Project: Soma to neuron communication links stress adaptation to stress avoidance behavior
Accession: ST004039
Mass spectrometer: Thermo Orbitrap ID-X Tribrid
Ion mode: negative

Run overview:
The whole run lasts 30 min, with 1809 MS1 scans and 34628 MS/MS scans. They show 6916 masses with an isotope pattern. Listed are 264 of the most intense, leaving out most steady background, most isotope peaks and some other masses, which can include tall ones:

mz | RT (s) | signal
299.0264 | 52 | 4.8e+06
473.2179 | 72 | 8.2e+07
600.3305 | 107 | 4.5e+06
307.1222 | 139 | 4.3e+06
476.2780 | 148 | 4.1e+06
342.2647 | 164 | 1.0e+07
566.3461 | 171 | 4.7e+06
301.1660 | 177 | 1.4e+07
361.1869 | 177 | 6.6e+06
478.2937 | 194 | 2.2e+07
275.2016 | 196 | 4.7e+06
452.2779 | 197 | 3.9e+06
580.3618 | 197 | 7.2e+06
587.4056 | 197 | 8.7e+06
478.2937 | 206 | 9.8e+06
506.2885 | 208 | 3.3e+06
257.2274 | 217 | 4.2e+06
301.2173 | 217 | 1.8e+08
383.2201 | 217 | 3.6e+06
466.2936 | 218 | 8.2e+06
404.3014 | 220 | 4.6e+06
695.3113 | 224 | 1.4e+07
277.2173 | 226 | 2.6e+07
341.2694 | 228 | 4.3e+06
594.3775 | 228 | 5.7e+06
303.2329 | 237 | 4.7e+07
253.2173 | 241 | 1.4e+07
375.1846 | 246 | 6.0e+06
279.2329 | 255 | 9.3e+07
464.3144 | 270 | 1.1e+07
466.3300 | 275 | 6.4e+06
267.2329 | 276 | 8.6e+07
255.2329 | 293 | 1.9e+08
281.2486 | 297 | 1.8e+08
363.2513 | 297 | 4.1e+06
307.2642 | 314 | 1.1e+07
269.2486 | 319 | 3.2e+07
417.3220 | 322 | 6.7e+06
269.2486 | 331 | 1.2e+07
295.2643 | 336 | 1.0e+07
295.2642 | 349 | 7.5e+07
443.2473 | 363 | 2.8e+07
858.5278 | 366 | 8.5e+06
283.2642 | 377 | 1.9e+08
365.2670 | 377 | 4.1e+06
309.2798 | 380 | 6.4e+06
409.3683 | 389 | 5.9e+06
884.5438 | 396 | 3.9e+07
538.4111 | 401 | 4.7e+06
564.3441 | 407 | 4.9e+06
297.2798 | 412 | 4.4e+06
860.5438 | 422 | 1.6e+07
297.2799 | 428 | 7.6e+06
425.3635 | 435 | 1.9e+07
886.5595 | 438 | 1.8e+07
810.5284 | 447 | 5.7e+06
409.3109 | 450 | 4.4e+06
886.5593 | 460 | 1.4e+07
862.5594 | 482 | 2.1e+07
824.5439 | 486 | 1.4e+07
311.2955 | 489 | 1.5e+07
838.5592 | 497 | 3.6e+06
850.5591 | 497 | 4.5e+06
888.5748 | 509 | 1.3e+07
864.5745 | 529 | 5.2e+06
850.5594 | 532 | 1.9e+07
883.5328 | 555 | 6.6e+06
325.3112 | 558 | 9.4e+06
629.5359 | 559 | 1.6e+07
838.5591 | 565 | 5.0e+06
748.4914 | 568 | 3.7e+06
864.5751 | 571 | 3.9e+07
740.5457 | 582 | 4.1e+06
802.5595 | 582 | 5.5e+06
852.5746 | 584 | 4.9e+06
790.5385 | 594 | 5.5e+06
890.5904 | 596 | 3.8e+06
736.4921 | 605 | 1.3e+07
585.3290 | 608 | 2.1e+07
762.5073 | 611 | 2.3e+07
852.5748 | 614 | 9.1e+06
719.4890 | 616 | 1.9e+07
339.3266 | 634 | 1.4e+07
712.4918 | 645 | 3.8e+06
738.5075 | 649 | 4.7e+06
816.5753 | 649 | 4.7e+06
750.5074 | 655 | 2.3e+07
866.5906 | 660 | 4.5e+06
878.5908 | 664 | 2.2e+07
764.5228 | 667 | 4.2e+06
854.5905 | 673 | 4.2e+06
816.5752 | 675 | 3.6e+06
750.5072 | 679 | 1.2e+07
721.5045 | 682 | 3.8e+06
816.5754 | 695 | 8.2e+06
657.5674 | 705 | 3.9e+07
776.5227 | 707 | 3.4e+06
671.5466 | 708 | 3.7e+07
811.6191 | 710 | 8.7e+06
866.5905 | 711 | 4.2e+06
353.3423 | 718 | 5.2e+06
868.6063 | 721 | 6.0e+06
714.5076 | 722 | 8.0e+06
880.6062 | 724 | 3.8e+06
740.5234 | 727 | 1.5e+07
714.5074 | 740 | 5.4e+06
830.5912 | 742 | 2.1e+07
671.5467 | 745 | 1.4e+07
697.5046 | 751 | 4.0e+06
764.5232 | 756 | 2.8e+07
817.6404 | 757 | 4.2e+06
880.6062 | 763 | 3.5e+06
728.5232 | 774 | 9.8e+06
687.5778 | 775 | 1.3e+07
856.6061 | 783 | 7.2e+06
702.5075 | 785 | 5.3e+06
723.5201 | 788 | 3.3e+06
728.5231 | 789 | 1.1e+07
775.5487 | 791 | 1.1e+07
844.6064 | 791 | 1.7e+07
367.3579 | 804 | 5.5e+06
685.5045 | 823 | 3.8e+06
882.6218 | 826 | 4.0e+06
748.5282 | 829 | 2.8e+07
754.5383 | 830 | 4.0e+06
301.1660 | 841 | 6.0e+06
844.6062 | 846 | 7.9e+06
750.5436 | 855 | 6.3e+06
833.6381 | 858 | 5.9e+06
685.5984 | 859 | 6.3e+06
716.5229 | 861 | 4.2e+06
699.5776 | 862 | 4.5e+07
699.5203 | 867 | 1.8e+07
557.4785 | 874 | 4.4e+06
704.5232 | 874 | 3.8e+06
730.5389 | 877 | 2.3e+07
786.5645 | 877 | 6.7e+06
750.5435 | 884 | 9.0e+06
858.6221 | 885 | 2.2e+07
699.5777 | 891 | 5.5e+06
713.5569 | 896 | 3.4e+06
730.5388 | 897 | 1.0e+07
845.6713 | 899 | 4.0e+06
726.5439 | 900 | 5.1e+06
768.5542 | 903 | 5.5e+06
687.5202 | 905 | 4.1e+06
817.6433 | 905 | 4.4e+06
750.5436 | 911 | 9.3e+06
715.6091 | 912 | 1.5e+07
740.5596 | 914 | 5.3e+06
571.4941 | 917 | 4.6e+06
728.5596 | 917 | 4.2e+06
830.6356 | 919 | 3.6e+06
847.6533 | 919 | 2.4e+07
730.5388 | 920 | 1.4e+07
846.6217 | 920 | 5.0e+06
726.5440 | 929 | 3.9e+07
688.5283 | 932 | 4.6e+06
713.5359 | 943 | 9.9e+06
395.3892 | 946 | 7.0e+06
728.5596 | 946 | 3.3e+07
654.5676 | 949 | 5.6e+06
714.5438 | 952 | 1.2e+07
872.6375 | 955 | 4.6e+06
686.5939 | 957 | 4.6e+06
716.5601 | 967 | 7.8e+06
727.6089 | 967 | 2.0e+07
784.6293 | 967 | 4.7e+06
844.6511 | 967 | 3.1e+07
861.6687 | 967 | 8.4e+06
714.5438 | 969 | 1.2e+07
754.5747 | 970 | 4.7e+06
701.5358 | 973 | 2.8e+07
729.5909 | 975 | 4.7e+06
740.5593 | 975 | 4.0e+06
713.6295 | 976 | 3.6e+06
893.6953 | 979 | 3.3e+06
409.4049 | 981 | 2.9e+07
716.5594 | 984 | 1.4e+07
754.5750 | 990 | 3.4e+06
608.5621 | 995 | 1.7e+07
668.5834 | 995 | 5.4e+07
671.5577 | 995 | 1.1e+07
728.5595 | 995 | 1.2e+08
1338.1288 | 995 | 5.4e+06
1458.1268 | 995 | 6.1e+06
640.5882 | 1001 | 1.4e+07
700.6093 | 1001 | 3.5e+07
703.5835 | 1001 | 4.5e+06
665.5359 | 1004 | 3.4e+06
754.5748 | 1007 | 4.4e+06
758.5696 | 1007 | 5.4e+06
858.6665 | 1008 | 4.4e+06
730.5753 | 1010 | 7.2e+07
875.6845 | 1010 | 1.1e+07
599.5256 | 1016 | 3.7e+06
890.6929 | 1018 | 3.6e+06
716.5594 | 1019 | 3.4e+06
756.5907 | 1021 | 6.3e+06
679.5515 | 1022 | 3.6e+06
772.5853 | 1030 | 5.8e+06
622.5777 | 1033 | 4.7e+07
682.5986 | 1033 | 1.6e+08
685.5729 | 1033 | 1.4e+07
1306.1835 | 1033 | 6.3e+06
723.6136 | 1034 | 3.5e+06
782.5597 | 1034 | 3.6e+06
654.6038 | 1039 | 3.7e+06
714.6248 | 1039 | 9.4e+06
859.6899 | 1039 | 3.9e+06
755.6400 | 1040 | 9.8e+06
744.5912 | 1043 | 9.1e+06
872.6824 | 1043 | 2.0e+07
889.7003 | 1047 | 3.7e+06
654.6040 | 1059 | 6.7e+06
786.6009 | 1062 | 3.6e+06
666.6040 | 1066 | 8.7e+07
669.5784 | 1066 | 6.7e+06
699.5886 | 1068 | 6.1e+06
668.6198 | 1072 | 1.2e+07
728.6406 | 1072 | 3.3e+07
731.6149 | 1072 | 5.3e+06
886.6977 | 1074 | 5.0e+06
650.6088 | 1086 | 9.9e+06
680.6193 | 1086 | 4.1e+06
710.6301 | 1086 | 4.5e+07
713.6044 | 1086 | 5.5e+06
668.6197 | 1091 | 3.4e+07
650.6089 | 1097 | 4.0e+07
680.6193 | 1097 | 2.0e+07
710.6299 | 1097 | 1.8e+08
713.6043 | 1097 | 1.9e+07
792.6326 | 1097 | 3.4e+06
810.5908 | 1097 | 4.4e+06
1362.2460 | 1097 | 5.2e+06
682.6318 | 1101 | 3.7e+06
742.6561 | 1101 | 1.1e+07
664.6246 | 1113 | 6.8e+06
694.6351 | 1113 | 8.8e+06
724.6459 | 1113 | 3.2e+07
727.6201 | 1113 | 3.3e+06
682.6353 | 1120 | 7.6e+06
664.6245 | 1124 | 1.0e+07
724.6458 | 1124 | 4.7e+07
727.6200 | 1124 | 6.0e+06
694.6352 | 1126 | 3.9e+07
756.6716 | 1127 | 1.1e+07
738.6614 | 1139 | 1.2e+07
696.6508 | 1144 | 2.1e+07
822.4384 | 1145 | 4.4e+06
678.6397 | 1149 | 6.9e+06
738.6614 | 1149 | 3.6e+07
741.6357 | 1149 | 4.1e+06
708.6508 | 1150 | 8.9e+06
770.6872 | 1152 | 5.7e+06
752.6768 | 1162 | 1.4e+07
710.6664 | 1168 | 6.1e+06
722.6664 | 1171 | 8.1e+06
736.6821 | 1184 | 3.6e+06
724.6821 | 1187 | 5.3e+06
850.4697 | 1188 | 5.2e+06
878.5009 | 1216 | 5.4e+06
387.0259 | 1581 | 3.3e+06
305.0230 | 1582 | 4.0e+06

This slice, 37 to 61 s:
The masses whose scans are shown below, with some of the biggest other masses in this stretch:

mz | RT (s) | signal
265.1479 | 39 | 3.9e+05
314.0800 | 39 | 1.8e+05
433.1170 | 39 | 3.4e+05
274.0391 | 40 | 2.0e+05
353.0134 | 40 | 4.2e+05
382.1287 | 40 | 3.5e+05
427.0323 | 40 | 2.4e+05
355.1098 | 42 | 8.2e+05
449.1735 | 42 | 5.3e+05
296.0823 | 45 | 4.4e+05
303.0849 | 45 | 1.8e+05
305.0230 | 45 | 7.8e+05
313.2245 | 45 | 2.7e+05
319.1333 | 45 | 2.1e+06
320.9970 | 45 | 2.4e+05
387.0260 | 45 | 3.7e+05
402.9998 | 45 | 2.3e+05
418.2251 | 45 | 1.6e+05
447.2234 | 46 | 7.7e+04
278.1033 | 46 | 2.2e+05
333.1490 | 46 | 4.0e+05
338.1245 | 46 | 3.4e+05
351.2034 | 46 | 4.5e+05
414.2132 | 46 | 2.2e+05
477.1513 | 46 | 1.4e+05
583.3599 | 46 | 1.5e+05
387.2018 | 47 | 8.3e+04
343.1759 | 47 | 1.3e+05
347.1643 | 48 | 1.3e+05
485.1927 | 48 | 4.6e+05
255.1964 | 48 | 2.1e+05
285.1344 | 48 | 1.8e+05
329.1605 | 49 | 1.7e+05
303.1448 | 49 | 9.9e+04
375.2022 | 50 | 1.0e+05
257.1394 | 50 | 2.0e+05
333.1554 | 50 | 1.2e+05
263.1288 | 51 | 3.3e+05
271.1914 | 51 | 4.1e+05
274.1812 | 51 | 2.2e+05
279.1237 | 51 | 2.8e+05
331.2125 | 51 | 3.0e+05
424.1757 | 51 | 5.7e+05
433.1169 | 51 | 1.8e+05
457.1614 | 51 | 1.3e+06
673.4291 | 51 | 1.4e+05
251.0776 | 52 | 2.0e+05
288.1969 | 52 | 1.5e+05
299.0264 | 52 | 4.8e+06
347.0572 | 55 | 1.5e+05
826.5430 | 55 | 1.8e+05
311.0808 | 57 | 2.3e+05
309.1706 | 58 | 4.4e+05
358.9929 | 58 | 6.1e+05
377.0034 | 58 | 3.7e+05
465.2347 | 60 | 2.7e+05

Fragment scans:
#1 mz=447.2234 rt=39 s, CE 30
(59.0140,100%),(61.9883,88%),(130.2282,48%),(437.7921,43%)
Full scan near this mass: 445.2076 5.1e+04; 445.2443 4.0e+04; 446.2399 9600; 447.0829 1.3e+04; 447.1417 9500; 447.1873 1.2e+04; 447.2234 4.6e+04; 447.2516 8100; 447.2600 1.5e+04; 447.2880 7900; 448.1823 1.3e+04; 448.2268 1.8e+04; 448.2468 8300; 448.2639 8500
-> Best ion formula, uncertain: C21H35O10-. A better scan would help confirm this. Some main peaks are unassigned, so the spectrum may be mixed. The spectrum may be mixed.

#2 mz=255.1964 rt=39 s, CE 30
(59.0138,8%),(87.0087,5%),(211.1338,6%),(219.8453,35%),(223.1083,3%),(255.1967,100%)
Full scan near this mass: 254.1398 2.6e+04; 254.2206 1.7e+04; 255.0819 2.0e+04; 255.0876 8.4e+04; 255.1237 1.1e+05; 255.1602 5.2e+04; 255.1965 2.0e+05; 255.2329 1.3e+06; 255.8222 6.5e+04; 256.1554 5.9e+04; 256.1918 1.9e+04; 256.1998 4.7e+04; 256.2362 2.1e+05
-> Best ion formula, uncertain: C15H27O3-. A better scan would help confirm this. The spectrum may be mixed.

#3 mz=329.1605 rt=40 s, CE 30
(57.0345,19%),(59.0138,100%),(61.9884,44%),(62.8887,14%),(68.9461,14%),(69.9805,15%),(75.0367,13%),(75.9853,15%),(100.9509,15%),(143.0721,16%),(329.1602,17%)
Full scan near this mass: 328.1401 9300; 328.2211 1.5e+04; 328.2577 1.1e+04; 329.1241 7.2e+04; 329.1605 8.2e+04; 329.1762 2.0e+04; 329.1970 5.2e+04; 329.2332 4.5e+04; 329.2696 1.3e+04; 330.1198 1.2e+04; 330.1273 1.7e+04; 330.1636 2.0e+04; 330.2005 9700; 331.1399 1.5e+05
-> Best ion formula, uncertain: C16H25O7-. A better scan would help confirm this. The spectrum may be mixed.
Peak assignments:
- 57.0345 = C3H5O-
- 59.0138 = C2H3O2-
- 143.0721 = C7H11O3-
- 329.1602 = C16H25O7- (precursor)

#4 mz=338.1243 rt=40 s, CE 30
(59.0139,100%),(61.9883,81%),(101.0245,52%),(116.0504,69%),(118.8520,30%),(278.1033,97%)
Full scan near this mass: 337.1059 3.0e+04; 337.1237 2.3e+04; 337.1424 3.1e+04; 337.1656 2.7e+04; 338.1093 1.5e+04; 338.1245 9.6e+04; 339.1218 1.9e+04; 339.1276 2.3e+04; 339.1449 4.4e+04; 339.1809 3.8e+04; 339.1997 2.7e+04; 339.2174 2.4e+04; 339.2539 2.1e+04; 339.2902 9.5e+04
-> The ion is C16H20NO7-.
Peak assignments:
- 59.0139 = C2H3O2-
- 101.0245 = C4H5O3-
- 116.0504 = C8H6N-
- 278.1033 = C14H16NO5-

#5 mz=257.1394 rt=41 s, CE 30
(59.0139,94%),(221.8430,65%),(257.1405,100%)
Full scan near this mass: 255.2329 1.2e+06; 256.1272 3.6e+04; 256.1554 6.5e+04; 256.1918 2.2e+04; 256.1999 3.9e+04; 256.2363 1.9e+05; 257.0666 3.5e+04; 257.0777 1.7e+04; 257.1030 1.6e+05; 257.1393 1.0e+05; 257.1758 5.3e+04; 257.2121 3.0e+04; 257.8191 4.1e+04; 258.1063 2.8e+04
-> The ion is C13H21O5-. A better scan would help confirm this. The spectrum may be mixed.
Peak assignments:
- 59.0139 = C2H3O2-
- 257.1405 = C13H21O5- (precursor)

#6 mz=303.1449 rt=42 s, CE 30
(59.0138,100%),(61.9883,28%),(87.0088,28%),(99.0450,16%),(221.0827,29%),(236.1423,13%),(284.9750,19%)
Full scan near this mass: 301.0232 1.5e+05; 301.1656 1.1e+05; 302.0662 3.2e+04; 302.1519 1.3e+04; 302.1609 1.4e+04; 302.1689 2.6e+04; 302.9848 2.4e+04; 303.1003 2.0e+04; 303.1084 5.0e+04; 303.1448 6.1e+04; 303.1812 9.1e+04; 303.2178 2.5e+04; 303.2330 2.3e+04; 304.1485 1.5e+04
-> The ion is C14H23O7-.
Peak assignments:
- 59.0138 = C2H3O2-
- 87.0088 = C3H3O3-
- 99.0450 = C5H7O2-
- 221.0827 = C12H13O4-

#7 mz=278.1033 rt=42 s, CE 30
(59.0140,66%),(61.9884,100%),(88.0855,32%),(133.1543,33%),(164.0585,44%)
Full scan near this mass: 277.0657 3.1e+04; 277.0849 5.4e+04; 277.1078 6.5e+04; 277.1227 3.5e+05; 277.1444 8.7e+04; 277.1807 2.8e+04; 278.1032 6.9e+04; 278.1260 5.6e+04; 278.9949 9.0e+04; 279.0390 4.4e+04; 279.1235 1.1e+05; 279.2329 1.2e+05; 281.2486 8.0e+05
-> Comes out with scan 4, which has this ion among its fragments, so it may be a piece formed before the scan. From this scan alone: Best ion formula, uncertain: C14H16NO5-.
Peak assignments:
- 59.0140 = C2H3O2-

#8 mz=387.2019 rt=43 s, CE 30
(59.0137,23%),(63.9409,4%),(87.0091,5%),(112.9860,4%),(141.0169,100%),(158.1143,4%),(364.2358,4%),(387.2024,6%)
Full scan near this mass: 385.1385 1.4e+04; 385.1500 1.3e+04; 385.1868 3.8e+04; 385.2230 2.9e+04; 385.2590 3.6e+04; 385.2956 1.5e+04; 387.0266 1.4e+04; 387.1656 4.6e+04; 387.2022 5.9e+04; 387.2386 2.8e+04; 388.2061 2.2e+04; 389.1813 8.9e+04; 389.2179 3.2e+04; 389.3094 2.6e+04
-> Best ion formula, uncertain: C19H31O8-. A better scan would help confirm this. Some main peaks are unassigned, so the spectrum may be mixed. The spectrum may be mixed.

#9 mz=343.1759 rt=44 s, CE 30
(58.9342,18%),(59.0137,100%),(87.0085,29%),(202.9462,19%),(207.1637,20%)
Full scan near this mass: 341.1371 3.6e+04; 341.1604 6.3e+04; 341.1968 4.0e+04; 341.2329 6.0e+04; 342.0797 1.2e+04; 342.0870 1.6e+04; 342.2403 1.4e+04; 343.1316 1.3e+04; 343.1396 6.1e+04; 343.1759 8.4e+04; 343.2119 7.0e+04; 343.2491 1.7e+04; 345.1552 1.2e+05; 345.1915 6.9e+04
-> The ion is C17H27O7-.
Peak assignments:
- 59.0137 = C2H3O2-
- 87.0085 = C3H3O3-

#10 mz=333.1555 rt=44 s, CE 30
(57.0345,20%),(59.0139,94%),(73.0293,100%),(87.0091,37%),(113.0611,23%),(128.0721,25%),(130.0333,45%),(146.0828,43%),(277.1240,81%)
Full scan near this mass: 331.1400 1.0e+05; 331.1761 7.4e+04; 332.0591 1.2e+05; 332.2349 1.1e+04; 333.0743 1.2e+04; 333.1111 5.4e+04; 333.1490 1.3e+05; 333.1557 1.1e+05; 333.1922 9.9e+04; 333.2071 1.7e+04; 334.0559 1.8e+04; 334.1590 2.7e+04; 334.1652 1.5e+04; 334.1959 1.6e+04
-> Best ion formula, uncertain: C15H25O8-. A better scan would help confirm this. The spectrum may be mixed.
Peak assignments:
- 57.0345 = C3H5O-
- 59.0139 = C2H3O2-
- 73.0293 = C3H5O2-
- 87.0091 = C3H3O3-
- 113.0611 = C6H9O2-

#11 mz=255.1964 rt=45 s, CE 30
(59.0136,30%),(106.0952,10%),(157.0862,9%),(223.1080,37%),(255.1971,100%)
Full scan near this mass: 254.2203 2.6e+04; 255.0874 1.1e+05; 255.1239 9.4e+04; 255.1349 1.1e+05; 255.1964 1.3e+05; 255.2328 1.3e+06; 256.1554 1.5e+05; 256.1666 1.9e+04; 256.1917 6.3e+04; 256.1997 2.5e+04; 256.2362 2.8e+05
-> Best ion formula, uncertain: C15H27O3-. The spectrum may be mixed.

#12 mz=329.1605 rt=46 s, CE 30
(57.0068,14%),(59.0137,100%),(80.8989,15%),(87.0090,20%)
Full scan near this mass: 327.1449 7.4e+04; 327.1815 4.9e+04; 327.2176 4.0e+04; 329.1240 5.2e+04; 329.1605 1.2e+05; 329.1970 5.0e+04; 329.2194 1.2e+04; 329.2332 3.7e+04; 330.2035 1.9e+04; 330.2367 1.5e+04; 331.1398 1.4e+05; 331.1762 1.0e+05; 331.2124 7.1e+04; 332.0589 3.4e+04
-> Best ion formula, uncertain: C16H25O7-. The spectrum may be mixed.
Peak assignments:
- 59.0137 = C2H3O2-
- 87.0090 = C3H3O3-

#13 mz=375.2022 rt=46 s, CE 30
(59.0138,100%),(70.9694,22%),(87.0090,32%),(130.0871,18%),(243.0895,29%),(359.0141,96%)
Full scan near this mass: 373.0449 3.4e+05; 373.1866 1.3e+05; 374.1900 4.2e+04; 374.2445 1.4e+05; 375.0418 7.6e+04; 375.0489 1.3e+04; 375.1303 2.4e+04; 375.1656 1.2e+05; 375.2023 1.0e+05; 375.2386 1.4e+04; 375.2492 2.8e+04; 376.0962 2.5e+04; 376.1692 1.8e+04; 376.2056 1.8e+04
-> The ion is C18H31O8-. A better scan would help confirm this. The spectrum may be mixed.

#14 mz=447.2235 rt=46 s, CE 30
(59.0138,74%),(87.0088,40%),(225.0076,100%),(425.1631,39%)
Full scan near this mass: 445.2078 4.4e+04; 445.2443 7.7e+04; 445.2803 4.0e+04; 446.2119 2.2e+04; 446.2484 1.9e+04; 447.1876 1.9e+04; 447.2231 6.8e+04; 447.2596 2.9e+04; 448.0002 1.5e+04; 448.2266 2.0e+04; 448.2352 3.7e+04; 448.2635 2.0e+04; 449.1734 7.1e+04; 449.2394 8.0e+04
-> Best ion formula, uncertain: C21H35O10-. A better scan would help confirm this. Some main peaks are unassigned, so the spectrum may be mixed.

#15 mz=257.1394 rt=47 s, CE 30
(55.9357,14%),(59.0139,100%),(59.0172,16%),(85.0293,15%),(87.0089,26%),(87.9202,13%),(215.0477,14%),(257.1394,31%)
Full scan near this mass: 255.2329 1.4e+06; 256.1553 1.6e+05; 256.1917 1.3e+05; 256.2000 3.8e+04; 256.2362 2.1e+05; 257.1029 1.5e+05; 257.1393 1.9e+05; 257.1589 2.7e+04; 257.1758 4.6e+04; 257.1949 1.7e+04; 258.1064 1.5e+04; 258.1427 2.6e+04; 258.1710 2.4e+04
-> The ion is C13H21O5-.
Peak assignments:
- 59.0139 = C2H3O2-
- 85.0293 = C4H5O2-
- 87.0089 = C3H3O3-
- 257.1394 = C13H21O5- (precursor)

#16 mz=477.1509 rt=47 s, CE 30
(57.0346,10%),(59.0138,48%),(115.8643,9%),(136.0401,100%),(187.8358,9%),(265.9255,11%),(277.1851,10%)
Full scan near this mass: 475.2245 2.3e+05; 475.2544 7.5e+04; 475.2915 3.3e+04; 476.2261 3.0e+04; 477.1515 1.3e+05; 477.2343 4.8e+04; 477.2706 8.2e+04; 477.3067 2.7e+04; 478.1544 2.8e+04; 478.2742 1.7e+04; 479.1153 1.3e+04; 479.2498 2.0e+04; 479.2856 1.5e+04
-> Ranked ion formulas (unconfirmed): C22H25N2O10- 0.68. The first would be C22H26N2O10 as [M-H]-. Assuming C22H25N2O10-: fragment formulas: 136.0401 C7H6NO2-, 59.0138 C2H3O2-, 57.0346 C3H5O-. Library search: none. The spectrum may be mixed.

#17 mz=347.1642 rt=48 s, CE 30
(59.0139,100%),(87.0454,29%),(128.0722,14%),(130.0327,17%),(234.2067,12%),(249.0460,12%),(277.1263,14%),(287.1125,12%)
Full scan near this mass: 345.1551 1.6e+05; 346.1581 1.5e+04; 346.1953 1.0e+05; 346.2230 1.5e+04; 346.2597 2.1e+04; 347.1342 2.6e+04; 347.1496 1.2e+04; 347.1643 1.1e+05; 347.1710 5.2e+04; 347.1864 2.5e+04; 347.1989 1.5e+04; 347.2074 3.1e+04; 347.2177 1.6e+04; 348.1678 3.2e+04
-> Ranked ion formulas (unconfirmed): C15H27N2O5S- 0.12. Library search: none. The spectrum may be mixed.

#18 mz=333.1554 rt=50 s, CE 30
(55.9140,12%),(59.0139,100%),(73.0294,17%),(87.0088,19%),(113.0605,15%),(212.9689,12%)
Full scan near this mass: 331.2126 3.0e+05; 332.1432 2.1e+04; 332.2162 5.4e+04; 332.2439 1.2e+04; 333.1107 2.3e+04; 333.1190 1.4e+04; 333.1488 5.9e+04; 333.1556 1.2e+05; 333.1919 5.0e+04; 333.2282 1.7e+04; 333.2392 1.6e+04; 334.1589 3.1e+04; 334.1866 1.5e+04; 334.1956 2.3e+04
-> The ion is C15H25O8-.
Peak assignments:
- 59.0139 = C2H3O2-
- 73.0294 = C3H5O2-
- 87.0088 = C3H3O3-
- 113.0605 = C6H9O2-

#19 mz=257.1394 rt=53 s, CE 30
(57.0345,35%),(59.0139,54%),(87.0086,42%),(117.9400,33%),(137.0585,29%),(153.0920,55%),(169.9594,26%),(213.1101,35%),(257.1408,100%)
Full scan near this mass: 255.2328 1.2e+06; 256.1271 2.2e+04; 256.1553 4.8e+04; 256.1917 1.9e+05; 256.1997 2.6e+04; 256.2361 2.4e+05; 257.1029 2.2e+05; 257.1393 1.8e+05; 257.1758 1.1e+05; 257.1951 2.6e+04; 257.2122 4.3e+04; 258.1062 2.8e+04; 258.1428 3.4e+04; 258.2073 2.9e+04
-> The ion is C13H21O5-.
Peak assignments:
- 57.0345 = C3H5O-
- 59.0139 = C2H3O2-
- 87.0086 = C3H3O3-
- 153.0920 = C9H13O2-
- 257.1408 = C13H21O5- (precursor)

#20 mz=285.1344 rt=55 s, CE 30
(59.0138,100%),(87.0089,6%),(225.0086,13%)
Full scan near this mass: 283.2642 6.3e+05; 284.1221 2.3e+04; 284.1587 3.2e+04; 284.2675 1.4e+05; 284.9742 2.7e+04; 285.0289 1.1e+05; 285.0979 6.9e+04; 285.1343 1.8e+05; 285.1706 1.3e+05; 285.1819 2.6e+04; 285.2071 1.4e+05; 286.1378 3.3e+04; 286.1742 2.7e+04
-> Best ion formula, uncertain: C14H21O6-. A better scan would help confirm this. The spectrum may be mixed.
Peak assignments:
- 59.0138 = C2H3O2-
- 87.0089 = C3H3O3-

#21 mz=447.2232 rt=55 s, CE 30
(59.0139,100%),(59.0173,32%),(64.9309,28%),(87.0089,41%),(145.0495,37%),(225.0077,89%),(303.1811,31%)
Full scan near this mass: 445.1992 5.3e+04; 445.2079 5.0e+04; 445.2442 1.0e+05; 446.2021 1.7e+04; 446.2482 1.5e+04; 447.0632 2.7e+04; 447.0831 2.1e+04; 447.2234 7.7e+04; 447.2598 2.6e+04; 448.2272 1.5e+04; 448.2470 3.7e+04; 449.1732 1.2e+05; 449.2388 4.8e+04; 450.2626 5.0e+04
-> Best ion formula, uncertain: C21H35O10-. A better scan would help confirm this.

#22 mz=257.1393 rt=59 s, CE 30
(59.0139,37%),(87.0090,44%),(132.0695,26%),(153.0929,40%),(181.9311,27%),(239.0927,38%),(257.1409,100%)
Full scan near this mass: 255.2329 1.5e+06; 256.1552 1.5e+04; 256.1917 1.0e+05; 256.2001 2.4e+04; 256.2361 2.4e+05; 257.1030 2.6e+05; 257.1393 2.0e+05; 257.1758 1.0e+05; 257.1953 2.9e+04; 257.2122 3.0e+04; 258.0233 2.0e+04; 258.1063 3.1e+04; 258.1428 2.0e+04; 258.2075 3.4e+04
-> Best ion formula, uncertain: C13H21O5-. The spectrum may be mixed.
Peak assignments:
- 59.0139 = C2H3O2-
- 87.0090 = C3H3O3-
- 153.0929 = C9H13O2-
- 257.1409 = C13H21O5- (precursor)

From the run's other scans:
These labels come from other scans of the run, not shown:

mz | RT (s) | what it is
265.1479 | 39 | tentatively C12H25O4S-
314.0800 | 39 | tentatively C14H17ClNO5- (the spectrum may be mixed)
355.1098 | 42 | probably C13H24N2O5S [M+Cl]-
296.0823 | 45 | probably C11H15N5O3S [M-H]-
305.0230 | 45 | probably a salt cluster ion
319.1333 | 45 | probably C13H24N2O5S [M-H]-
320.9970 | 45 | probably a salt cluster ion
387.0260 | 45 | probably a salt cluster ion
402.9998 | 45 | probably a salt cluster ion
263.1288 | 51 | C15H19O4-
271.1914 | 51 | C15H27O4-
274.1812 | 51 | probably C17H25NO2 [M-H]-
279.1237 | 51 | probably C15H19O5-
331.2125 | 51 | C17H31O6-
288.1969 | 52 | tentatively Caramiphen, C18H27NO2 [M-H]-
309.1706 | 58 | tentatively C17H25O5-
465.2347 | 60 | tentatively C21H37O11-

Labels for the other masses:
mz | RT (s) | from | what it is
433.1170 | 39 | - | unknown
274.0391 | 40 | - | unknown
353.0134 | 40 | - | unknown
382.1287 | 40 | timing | probably [M+NO3]- of the molecule that gives 355.1098 (C13H24N2O5S)
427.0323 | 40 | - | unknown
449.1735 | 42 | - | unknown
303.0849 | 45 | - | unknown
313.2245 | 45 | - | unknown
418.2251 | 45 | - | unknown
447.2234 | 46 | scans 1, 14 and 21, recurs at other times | tentatively C21H35O10- (the spectrum may be mixed) (perhaps background, or a peak's tail)
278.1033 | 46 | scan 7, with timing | C14H16NO5-, probably an in-source fragment of the molecule that gives 338.1245 (C16H20NO7-)
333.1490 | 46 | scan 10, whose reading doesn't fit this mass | unknown
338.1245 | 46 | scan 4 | C16H20NO7-
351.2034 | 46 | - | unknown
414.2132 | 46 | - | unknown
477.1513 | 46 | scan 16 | unknown
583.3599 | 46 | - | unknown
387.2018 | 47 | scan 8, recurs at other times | tentatively C19H31O8- (the spectrum may be mixed) (perhaps background, or a peak's tail)
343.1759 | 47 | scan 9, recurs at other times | C17H27O7- (perhaps background, or a peak's tail)
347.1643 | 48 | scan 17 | unknown
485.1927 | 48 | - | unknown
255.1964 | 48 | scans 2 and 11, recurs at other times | tentatively C15H27O3- (the spectrum may be mixed) (perhaps background, or a peak's tail)
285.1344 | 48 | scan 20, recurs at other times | tentatively C14H21O6- (the spectrum may be mixed) (perhaps background, or a peak's tail)
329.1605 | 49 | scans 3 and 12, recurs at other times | tentatively C16H25O7- (the spectrum may be mixed) (perhaps background, or a peak's tail)
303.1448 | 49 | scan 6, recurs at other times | C14H23O7- (perhaps background, or a peak's tail)
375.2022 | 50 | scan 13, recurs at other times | probably C18H31O8- (the spectrum may be mixed) (perhaps background, or a peak's tail)
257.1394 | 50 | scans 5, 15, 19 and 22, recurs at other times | probably C13H21O5- (the spectrum may be mixed) (perhaps background, or a peak's tail)
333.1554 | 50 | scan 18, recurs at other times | C15H25O8- (perhaps background, or a peak's tail)
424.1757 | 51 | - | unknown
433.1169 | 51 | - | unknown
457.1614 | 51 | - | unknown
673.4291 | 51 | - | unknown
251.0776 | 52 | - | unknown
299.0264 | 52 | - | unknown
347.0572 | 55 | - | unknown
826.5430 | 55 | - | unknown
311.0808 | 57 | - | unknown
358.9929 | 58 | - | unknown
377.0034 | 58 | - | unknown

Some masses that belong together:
- At 42 s, 2 masses probably come from one molecule, C13H24N2O5S: 355.1098 [M+Cl]- and 382.1287 [M+NO3]-.